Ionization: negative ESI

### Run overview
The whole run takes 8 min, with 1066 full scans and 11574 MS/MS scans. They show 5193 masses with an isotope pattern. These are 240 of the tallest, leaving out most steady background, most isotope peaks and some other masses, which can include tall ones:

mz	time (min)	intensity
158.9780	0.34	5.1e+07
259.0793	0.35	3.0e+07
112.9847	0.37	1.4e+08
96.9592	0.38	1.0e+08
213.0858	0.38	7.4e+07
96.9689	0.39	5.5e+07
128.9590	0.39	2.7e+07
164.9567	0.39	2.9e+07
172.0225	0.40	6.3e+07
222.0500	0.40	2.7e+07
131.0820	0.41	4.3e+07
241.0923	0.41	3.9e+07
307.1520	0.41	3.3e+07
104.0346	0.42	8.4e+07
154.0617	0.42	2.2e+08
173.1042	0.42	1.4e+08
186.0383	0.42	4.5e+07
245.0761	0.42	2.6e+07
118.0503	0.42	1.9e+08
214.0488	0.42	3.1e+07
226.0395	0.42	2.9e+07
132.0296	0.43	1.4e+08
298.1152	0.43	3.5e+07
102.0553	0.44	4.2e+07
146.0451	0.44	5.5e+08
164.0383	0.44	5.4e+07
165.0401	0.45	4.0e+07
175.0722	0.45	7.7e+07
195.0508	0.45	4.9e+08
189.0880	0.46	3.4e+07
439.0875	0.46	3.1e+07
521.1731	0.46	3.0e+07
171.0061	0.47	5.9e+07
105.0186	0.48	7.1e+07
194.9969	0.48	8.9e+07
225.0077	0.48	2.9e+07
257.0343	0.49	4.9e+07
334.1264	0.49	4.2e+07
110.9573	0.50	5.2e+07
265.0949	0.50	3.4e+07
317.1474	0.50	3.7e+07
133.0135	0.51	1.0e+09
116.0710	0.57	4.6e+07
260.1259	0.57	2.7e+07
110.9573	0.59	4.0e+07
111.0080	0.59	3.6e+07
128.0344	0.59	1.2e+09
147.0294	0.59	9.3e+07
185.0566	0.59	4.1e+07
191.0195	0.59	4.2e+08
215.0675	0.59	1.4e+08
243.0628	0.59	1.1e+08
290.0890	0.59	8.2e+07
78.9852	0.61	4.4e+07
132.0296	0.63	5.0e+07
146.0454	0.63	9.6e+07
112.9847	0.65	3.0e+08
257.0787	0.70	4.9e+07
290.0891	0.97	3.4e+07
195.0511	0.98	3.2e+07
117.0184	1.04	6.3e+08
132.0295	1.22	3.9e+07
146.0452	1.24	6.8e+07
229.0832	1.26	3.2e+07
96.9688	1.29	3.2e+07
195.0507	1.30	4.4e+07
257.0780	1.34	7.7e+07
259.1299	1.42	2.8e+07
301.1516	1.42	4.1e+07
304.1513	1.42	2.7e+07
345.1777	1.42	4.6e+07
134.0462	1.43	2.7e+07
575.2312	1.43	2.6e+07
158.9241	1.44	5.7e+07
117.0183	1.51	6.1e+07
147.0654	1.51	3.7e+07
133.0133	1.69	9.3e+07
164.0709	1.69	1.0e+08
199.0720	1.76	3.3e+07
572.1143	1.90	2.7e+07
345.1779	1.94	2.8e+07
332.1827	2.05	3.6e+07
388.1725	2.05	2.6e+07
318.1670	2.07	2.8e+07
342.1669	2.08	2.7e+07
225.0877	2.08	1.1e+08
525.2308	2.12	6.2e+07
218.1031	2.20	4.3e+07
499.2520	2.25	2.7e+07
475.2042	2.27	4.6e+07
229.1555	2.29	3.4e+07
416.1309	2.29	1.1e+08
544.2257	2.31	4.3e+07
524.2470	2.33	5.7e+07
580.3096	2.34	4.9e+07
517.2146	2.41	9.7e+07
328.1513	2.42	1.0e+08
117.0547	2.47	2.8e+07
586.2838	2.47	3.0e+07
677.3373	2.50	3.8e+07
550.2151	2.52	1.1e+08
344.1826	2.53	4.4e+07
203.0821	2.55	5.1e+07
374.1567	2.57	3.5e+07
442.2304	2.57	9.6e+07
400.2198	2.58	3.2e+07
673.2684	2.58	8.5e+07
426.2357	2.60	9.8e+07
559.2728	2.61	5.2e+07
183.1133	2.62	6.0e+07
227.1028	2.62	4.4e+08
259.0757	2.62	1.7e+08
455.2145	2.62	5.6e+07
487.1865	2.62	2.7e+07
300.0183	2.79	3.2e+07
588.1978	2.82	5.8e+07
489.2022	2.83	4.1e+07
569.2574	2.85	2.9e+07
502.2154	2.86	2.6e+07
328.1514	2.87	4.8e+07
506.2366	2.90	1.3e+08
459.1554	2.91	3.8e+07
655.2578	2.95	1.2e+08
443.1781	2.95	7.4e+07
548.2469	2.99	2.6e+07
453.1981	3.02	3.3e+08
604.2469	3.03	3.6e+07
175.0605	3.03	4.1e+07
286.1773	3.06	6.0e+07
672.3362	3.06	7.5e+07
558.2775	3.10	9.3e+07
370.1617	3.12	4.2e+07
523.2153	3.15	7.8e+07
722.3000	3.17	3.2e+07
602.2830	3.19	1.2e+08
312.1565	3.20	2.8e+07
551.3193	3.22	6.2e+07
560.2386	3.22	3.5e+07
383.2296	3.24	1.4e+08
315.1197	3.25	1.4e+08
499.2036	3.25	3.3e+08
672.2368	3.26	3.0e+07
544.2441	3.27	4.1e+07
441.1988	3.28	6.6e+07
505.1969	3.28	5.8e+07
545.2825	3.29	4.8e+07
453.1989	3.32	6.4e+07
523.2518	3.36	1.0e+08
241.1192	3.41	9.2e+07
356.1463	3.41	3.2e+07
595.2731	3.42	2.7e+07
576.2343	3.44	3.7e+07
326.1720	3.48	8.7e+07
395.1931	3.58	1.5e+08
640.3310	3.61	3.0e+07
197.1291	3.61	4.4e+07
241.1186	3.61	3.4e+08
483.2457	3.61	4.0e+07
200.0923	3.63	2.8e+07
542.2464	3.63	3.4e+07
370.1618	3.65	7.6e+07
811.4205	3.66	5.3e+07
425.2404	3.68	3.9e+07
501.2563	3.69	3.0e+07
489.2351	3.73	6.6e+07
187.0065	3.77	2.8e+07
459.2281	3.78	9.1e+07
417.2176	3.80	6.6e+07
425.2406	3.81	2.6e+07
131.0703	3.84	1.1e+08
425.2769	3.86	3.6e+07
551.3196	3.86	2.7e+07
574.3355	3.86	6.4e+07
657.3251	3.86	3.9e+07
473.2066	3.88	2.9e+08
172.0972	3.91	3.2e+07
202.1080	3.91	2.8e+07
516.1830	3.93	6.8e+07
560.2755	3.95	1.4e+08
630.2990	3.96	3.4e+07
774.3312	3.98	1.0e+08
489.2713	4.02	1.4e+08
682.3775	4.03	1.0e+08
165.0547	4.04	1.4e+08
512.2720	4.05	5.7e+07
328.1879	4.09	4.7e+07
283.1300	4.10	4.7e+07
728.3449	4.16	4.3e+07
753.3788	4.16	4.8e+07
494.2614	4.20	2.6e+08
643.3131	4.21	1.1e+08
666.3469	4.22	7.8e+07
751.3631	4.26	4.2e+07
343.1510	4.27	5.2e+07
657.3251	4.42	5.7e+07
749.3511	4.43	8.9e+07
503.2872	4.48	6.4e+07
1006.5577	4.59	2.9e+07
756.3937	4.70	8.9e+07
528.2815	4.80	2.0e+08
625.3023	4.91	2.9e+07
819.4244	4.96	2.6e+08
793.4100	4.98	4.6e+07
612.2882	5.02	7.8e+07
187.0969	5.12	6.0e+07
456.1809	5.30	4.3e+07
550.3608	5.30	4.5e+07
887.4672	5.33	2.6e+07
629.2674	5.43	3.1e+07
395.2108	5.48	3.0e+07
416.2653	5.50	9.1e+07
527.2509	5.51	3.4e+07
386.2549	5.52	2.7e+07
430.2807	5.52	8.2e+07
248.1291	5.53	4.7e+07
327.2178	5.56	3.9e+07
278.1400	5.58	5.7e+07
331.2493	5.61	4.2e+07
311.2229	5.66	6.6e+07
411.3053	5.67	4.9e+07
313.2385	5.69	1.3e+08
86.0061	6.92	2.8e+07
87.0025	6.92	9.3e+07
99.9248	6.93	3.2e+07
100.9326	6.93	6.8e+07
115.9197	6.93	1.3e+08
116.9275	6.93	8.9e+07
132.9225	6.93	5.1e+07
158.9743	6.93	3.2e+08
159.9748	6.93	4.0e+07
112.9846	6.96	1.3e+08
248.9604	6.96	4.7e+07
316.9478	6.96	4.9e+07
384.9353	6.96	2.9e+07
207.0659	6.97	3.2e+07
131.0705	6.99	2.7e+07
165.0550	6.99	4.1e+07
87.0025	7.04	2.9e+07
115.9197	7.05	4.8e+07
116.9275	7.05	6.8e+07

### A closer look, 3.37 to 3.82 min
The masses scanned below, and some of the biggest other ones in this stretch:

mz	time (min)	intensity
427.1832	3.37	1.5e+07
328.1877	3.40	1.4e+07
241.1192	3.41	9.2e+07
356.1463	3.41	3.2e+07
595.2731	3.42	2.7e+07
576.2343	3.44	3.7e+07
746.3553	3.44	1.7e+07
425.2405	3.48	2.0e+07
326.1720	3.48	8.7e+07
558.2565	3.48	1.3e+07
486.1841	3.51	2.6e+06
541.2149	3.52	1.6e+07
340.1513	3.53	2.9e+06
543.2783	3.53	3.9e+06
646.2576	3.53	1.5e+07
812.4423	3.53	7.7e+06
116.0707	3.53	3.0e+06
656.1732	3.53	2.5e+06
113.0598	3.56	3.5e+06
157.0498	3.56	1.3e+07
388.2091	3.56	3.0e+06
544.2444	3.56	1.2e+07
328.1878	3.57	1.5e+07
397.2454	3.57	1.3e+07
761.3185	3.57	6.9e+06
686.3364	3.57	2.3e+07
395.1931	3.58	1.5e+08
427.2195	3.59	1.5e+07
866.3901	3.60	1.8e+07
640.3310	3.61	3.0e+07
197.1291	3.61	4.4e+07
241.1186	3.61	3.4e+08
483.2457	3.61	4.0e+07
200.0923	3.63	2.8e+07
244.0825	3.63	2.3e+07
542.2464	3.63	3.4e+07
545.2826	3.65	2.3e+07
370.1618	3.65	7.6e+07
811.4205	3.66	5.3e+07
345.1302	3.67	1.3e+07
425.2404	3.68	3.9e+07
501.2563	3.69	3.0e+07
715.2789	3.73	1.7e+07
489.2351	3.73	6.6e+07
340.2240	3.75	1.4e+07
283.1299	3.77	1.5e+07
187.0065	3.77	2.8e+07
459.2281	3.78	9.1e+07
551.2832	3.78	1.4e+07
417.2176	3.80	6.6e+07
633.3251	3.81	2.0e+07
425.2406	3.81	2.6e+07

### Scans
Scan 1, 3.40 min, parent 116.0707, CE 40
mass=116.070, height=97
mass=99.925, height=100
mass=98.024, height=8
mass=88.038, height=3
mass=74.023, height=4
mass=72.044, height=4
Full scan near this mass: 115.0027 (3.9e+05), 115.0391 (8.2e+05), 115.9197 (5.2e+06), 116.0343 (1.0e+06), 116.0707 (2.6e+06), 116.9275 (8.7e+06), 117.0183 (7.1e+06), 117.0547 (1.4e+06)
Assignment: Ion formula C5H10NO2-; adduct and structure open. May be an in-source fragment. The spectrum may be mixed.

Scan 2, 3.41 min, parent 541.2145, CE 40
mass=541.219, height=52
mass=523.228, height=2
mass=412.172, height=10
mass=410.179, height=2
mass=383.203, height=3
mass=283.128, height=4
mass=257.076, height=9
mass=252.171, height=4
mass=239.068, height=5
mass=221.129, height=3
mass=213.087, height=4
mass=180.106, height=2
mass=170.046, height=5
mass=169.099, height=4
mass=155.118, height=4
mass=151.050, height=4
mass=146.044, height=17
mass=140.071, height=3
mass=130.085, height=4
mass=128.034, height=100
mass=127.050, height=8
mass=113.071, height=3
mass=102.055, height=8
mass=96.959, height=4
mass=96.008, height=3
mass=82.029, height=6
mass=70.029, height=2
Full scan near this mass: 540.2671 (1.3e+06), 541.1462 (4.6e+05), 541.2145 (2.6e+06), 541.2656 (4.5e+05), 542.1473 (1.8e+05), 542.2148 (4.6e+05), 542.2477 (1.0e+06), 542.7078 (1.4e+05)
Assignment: Precursor loses C5H7NO3 to 412.172. By mass alone: 128.034 C5H6NO3-, 102.055 C4H8NO2-. Tentative formulas, best first: C23H33N4O11-, score 0.09. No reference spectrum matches.

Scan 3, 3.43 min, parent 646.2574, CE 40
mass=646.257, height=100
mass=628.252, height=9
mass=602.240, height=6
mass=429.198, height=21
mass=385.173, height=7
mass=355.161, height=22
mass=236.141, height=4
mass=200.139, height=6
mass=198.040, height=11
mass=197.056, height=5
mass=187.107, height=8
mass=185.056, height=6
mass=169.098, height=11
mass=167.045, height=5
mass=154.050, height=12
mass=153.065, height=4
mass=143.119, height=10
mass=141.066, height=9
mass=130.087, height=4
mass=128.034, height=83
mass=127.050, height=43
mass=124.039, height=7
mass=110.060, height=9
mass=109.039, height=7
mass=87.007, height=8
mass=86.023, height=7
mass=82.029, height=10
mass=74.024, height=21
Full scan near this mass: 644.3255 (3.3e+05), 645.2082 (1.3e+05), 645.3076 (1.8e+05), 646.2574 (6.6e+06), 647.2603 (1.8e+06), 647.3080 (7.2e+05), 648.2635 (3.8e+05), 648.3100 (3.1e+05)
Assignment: By mass alone: 143.119 C7H15N2O-, 128.034 C5H6NO3-, 87.007 C3H3O3-, 86.023 C3H4NO2-, 74.024 C2H4NO2-. Possible markers: 74.024 (glycinate). Formula: undetermined. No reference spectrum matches.

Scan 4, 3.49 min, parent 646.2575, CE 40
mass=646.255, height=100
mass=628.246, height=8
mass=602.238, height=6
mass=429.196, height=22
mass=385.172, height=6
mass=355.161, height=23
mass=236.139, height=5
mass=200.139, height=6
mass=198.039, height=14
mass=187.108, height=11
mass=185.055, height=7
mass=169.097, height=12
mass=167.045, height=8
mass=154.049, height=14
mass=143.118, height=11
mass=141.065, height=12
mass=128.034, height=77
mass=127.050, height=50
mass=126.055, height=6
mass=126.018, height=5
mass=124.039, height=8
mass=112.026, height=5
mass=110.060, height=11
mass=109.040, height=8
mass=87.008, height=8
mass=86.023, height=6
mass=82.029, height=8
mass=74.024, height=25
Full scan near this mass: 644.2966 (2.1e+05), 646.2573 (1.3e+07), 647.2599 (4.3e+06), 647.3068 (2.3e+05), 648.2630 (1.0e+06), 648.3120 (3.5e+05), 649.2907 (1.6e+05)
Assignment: Precursor loses H2O to 628.246. By mass alone: 128.034 C5H6NO3-, 87.008 C3H3O3-, 86.023 C3H4NO2-, 74.024 C2H4NO2-. Possible markers: 74.024 (glycinate). Formula: undetermined. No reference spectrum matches.

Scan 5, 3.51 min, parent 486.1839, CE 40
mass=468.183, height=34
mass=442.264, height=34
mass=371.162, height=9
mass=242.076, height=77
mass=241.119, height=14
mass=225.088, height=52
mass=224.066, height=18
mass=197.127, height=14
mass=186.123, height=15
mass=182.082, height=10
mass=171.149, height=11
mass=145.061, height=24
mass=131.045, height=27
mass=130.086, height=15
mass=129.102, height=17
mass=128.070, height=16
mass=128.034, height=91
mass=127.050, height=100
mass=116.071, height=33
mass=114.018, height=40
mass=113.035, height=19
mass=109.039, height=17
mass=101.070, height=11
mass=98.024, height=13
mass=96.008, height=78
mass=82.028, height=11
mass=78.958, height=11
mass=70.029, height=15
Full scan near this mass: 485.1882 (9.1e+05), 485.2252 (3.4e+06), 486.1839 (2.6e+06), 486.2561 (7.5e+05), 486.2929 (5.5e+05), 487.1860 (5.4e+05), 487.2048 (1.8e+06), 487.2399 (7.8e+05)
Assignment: By mass alone: 128.034 C5H6NO3-, 116.071 C5H10NO2-, 114.018 C4H4NO3-, 101.070 C4H9N2O-, 98.024 C4H4NO2-, 70.029 C3H4NO-. Tentative formulas, best first: C19H28N5O10-, score 0.13. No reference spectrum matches.

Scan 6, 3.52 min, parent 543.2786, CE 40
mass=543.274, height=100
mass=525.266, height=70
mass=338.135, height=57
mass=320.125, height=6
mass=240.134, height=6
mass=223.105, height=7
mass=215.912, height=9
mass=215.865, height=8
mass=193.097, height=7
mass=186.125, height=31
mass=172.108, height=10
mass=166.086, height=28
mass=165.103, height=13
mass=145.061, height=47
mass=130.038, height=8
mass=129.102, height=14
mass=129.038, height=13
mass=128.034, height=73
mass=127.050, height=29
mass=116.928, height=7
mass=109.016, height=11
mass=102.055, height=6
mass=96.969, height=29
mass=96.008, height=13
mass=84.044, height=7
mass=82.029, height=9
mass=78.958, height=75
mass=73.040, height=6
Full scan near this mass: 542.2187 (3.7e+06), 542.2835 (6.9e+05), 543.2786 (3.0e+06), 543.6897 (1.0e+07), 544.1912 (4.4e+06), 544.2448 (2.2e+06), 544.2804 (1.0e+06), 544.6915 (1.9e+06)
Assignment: Precursor loses H2O to 525.266. By mass alone: 128.034 C5H6NO3-, 102.055 C4H8NO2-, 82.029 C4H4NO-, 73.040 C2H5N2O-. Formula: undetermined. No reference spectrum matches. The spectrum may be mixed.

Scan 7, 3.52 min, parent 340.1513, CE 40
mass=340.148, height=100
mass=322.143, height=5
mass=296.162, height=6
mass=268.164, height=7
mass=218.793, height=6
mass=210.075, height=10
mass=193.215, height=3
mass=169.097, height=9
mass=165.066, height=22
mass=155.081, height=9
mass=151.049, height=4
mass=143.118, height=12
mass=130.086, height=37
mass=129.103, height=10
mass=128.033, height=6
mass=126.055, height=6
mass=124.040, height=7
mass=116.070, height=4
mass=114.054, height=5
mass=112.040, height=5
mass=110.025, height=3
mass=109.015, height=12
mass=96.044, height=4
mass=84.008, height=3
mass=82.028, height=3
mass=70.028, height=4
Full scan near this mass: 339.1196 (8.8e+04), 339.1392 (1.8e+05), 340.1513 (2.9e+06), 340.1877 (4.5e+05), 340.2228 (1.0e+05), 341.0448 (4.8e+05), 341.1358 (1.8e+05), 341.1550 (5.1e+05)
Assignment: Ion formula probably C15H22N3O6-. Estimated probability 0.59.
Peak formulas, by exact mass: 70.028 C3H4NO-; 82.028 C4H4NO-; 84.008 C3H2NO2-; 96.044 C5H6NO-; 110.025 C5H4NO2-; 112.040 C5H6NO2-; 114.054 C5H8NO2-; 116.070 C5H10NO2-; 124.040 C6H6NO2-; 126.055 C6H8NO2-; 128.033 C5H6NO3-; 129.103 C6H13N2O-; 130.086 C6H12NO2-; 143.118 C7H15N2O-; 151.049 C7H7N2O2-; 155.081 C7H11N2O2-; 165.066 C8H9N2O2-; 169.097 C8H13N2O2-; 210.075 C10H12NO4-; 268.164 C13H22N3O3- (C2O3 lost); 340.148 precursor

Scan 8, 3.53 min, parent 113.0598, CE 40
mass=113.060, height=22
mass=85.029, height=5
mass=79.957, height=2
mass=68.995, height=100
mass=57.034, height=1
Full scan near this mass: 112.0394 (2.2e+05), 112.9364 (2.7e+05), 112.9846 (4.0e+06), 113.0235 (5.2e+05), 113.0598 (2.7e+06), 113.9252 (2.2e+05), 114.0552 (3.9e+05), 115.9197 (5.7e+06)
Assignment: C6H9O2-; most likely C6H10O2 as [M-H]-. No structure assigned. Much of the strong signal is not assigned to this ion. The spectrum may be mixed.

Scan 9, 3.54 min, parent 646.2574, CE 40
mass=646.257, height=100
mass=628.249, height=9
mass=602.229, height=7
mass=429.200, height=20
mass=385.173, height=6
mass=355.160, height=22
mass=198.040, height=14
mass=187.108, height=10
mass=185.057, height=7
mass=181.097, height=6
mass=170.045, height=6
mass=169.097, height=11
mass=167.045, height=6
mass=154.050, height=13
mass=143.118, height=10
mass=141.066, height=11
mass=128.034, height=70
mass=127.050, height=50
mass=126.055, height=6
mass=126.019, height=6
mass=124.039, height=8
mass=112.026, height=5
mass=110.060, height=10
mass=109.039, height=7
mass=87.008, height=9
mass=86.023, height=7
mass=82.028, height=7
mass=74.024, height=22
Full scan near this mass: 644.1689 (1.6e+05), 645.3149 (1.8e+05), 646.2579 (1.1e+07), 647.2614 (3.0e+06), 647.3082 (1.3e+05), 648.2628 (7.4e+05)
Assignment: By mass alone: 128.034 C5H6NO3-, 126.019 C5H4NO3-, 87.008 C3H3O3-, 86.023 C3H4NO2-, 74.024 C2H4NO2-. Possible markers: 74.024 (glycinate). Formula: undetermined. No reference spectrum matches.

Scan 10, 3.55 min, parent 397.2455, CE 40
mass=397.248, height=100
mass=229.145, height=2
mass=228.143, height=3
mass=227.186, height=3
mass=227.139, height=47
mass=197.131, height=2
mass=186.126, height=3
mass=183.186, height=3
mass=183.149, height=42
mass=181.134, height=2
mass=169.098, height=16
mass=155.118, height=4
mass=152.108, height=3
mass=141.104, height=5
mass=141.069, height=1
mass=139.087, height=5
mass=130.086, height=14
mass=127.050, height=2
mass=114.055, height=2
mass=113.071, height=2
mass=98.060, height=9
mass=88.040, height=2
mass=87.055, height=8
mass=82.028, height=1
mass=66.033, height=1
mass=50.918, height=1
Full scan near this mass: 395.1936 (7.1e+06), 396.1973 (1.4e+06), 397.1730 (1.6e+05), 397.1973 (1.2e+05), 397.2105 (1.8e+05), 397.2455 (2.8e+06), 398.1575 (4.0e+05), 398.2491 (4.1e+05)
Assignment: By mass alone: 155.118 C8H15N2O-, 152.108 C9H14NO-, 139.087 C7H11N2O-, 87.055 C3H7N2O-. Tentative formulas, best first: C19H33N4O5-, score 0.19. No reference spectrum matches.

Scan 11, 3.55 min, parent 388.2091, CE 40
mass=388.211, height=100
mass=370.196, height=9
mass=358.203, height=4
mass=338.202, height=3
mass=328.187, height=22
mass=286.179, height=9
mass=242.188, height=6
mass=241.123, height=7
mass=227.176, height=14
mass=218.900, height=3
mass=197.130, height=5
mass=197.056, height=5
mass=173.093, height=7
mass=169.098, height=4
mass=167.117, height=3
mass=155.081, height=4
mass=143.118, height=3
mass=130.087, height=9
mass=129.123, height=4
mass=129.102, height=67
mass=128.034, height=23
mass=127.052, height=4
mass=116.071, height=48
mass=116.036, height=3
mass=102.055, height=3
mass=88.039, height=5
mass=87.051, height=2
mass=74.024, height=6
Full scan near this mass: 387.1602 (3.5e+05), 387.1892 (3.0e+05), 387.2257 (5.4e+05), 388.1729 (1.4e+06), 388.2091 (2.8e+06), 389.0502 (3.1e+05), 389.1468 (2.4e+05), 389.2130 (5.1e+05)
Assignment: Precursor loses H2O to 370.196, C2H4O2 to 328.187. By mass alone: 130.087 C6H12NO2-, 128.034 C5H6NO3-, 116.071 C5H10NO2-, 88.039 C3H6NO2-, 74.024 C2H4NO2-. Formula: undetermined. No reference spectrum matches.

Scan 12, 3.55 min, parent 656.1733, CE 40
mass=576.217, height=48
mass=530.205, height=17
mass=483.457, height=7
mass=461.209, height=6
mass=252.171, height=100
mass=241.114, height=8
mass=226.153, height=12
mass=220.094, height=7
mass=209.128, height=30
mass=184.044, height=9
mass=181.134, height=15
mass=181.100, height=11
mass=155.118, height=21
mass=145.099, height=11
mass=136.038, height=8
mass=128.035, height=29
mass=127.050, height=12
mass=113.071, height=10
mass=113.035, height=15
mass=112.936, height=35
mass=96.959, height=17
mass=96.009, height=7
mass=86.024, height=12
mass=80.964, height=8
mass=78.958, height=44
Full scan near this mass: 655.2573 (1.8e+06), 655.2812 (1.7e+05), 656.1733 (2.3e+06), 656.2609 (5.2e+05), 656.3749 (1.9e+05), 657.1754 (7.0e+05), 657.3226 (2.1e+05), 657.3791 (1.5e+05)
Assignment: By mass alone: 113.071 C5H9N2O-, 96.009 C4H2NO2-, 86.024 C3H4NO2-. Formula: undetermined. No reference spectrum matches.

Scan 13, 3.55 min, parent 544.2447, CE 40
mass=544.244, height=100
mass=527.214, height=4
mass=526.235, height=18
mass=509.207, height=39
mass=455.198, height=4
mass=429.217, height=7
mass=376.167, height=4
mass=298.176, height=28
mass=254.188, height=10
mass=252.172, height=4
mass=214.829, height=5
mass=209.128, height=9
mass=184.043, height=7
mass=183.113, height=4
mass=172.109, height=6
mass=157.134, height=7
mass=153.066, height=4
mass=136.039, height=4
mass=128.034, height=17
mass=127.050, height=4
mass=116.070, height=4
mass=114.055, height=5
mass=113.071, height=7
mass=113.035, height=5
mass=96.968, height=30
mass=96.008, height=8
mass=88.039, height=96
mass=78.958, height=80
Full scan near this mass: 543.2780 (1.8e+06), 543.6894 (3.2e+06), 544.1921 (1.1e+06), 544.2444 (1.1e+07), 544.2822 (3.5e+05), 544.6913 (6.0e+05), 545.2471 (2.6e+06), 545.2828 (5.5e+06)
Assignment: By mass alone: 113.071 C5H9N2O-, 96.008 C4H2NO2-, 88.039 C3H6NO2-. Formula: undetermined. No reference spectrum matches.

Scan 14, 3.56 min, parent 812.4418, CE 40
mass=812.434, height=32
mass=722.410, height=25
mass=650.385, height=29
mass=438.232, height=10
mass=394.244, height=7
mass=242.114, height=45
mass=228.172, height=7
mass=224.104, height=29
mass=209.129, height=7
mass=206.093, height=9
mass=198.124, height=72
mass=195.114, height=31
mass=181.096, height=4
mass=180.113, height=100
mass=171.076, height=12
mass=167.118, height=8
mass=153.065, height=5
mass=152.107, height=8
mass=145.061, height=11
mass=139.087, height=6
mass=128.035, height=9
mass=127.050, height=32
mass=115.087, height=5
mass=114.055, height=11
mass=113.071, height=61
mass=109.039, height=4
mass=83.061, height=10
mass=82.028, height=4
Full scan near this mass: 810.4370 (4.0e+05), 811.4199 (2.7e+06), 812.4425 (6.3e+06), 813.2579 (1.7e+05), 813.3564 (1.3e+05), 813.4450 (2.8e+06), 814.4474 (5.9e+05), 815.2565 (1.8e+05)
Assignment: Precursor loses C6H10O5 to 650.385. By mass alone: 114.055 C5H8NO2-, 113.071 C5H9N2O-, 83.061 C4H7N2-. Formula: undetermined. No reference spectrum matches.

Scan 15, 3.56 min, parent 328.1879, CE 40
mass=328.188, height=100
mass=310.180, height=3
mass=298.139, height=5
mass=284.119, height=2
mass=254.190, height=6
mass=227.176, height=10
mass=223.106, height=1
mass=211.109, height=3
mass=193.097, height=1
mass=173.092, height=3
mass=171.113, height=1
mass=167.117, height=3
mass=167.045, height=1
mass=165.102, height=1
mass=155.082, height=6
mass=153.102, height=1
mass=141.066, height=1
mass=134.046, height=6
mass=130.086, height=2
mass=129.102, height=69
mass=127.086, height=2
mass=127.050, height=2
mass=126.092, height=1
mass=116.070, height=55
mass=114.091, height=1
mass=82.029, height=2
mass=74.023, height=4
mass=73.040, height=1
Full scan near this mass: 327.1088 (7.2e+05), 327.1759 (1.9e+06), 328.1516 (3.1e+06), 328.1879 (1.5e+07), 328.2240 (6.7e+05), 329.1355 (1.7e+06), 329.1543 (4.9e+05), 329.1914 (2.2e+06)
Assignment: Ion formula C15H26N3O5-; adduct and structure open. Estimated probability 0.94.
Peak formulas, by exact mass: 74.023 C2H4NO2-; 116.070 C5H10NO2-; 129.102 C6H13N2O-; 155.082 C7H11N2O2-; 227.176 C12H23N2O2-; 298.139 C13H20N3O5- (C2H6 lost); 328.188 precursor

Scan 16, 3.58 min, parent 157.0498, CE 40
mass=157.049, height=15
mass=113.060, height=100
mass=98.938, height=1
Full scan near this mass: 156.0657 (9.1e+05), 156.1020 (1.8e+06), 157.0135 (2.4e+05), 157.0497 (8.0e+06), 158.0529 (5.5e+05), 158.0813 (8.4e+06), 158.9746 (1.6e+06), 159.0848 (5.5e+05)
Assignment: C7H9O4-; most likely C7H10O4 as [M-H]-. No structure assigned. A better scan would help confirm this. Estimated probability 0.91.
Peak formulas, by exact mass: 113.060 C6H9O2- (CO2 lost); 157.049 precursor
Possible structures for C7H10O4 [M-H]- (probability): 2-ethylpent-2-enedioic acid, CCC(=CCC(=O)O)C(=O)O (0.08); hept-2-enedioic acid, O=C(O)C=CCCCC(=O)O (0.05); none of these (0.87)

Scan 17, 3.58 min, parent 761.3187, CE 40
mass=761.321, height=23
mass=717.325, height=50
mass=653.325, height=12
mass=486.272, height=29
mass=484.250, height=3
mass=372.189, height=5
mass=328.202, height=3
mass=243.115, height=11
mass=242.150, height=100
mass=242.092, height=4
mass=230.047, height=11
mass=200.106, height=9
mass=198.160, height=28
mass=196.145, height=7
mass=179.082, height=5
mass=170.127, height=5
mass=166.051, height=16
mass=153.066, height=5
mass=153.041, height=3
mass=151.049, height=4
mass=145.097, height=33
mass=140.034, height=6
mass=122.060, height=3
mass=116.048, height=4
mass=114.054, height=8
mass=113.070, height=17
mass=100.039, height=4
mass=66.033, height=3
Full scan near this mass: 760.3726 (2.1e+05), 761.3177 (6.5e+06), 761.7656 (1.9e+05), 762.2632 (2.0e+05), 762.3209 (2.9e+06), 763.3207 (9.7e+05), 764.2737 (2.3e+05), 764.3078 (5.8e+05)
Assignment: Precursor loses CO2 to 717.325. By mass alone: 140.034 C6H6NO3-. Formula: undetermined. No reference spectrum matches.

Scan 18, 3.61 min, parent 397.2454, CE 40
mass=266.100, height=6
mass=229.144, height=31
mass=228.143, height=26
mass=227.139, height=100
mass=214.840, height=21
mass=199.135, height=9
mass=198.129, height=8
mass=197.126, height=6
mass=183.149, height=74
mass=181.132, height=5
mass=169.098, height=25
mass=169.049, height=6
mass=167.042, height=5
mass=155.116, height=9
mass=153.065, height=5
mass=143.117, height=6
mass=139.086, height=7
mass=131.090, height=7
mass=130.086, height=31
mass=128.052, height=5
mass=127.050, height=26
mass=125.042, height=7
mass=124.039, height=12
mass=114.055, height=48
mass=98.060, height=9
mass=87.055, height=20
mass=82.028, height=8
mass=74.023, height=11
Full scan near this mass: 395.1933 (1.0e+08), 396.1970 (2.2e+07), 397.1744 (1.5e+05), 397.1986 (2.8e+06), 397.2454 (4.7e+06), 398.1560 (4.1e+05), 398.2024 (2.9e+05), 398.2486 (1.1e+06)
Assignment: By mass alone: 87.055 C3H7N2O-, 74.023 C2H4NO2-. Tentative formulas, best first: C19H33N4O5-, score 0.17. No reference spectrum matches.

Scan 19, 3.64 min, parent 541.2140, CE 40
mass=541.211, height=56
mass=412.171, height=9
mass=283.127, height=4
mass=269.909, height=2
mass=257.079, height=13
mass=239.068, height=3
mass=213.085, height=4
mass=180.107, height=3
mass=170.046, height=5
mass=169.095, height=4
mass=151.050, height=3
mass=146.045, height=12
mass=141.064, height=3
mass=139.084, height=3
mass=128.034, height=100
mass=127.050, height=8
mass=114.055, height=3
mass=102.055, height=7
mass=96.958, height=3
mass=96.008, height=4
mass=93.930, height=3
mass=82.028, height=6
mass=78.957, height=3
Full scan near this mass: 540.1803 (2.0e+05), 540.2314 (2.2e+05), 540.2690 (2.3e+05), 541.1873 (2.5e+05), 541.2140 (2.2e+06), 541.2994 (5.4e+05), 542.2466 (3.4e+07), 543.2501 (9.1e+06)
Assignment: By mass alone: 128.034 C5H6NO3-, 102.055 C4H8NO2-. Formula: undetermined. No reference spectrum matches.

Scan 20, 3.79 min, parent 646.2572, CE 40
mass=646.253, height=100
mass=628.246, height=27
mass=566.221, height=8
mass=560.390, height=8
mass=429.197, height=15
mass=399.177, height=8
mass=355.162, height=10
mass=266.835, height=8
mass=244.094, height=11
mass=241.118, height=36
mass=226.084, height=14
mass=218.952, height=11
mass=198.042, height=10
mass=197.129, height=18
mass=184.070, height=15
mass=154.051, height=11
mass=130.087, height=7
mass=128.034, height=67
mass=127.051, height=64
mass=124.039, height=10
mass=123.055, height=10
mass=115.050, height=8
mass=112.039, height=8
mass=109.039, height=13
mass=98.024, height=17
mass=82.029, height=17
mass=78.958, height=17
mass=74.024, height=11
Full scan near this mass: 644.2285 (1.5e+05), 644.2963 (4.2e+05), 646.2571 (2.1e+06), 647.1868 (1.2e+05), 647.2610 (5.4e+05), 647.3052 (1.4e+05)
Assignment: Precursor loses H2O to 628.246. By mass alone: 130.087 C6H12NO2-, 112.039 C5H6NO2-, 109.039 C5H5N2O-, 98.024 C4H4NO2-, 82.029 C4H4NO-, 74.024 C2H4NO2-. Possible markers: 74.024 (glycinate). Tentative formulas, best first: C24H45N3O15P-, score 0.09. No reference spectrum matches.

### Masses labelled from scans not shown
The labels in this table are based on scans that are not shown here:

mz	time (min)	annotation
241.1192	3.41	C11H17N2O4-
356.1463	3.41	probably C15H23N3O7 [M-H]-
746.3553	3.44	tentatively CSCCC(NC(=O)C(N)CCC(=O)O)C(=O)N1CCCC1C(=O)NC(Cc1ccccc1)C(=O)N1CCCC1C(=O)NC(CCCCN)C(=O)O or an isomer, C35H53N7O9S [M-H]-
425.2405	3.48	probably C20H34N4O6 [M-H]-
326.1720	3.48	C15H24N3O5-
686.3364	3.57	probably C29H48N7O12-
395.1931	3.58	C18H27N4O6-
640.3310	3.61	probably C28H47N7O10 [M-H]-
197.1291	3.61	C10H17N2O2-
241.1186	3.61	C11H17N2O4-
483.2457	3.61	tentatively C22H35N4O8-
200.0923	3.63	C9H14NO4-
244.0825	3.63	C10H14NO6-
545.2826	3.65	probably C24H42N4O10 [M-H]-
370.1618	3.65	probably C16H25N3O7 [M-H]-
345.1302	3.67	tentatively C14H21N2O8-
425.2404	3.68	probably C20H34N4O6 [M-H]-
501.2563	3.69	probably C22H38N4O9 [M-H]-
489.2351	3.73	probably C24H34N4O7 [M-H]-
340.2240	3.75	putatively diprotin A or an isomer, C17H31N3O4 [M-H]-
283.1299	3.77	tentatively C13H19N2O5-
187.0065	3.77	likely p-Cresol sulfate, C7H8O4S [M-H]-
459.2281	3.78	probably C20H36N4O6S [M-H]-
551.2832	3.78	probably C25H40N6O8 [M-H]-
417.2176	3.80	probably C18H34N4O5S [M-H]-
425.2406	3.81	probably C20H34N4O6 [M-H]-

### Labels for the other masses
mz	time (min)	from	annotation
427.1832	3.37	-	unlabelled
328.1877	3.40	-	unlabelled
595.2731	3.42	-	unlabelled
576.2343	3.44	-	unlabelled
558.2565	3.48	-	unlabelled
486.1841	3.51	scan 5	unlabelled
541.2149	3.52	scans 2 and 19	unlabelled
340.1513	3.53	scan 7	tentatively C15H22N3O6-
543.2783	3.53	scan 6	unlabelled
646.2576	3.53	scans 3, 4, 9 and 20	unlabelled
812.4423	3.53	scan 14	unlabelled
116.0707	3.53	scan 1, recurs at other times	probably C5H10NO2- (the spectrum may be mixed) (perhaps background, or a peak's tail)
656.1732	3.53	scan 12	unlabelled
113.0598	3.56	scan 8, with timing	C6H9O2-, probably an in-source fragment of the molecule that gives 157.0498 (C7H10O4)
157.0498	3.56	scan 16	probably C7H10O4 [M-H]-
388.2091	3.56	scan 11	unlabelled
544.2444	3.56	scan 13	unlabelled
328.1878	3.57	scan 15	C15H26N3O5-
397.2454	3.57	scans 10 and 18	unlabelled
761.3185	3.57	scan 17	unlabelled
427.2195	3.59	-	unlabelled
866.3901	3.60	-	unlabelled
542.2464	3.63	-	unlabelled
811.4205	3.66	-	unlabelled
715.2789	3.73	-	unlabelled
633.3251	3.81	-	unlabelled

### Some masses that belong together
- At 3.56 min, 2 masses probably come from one molecule, C7H10O4: 157.0498 [M-H]- and 113.0598 fragment.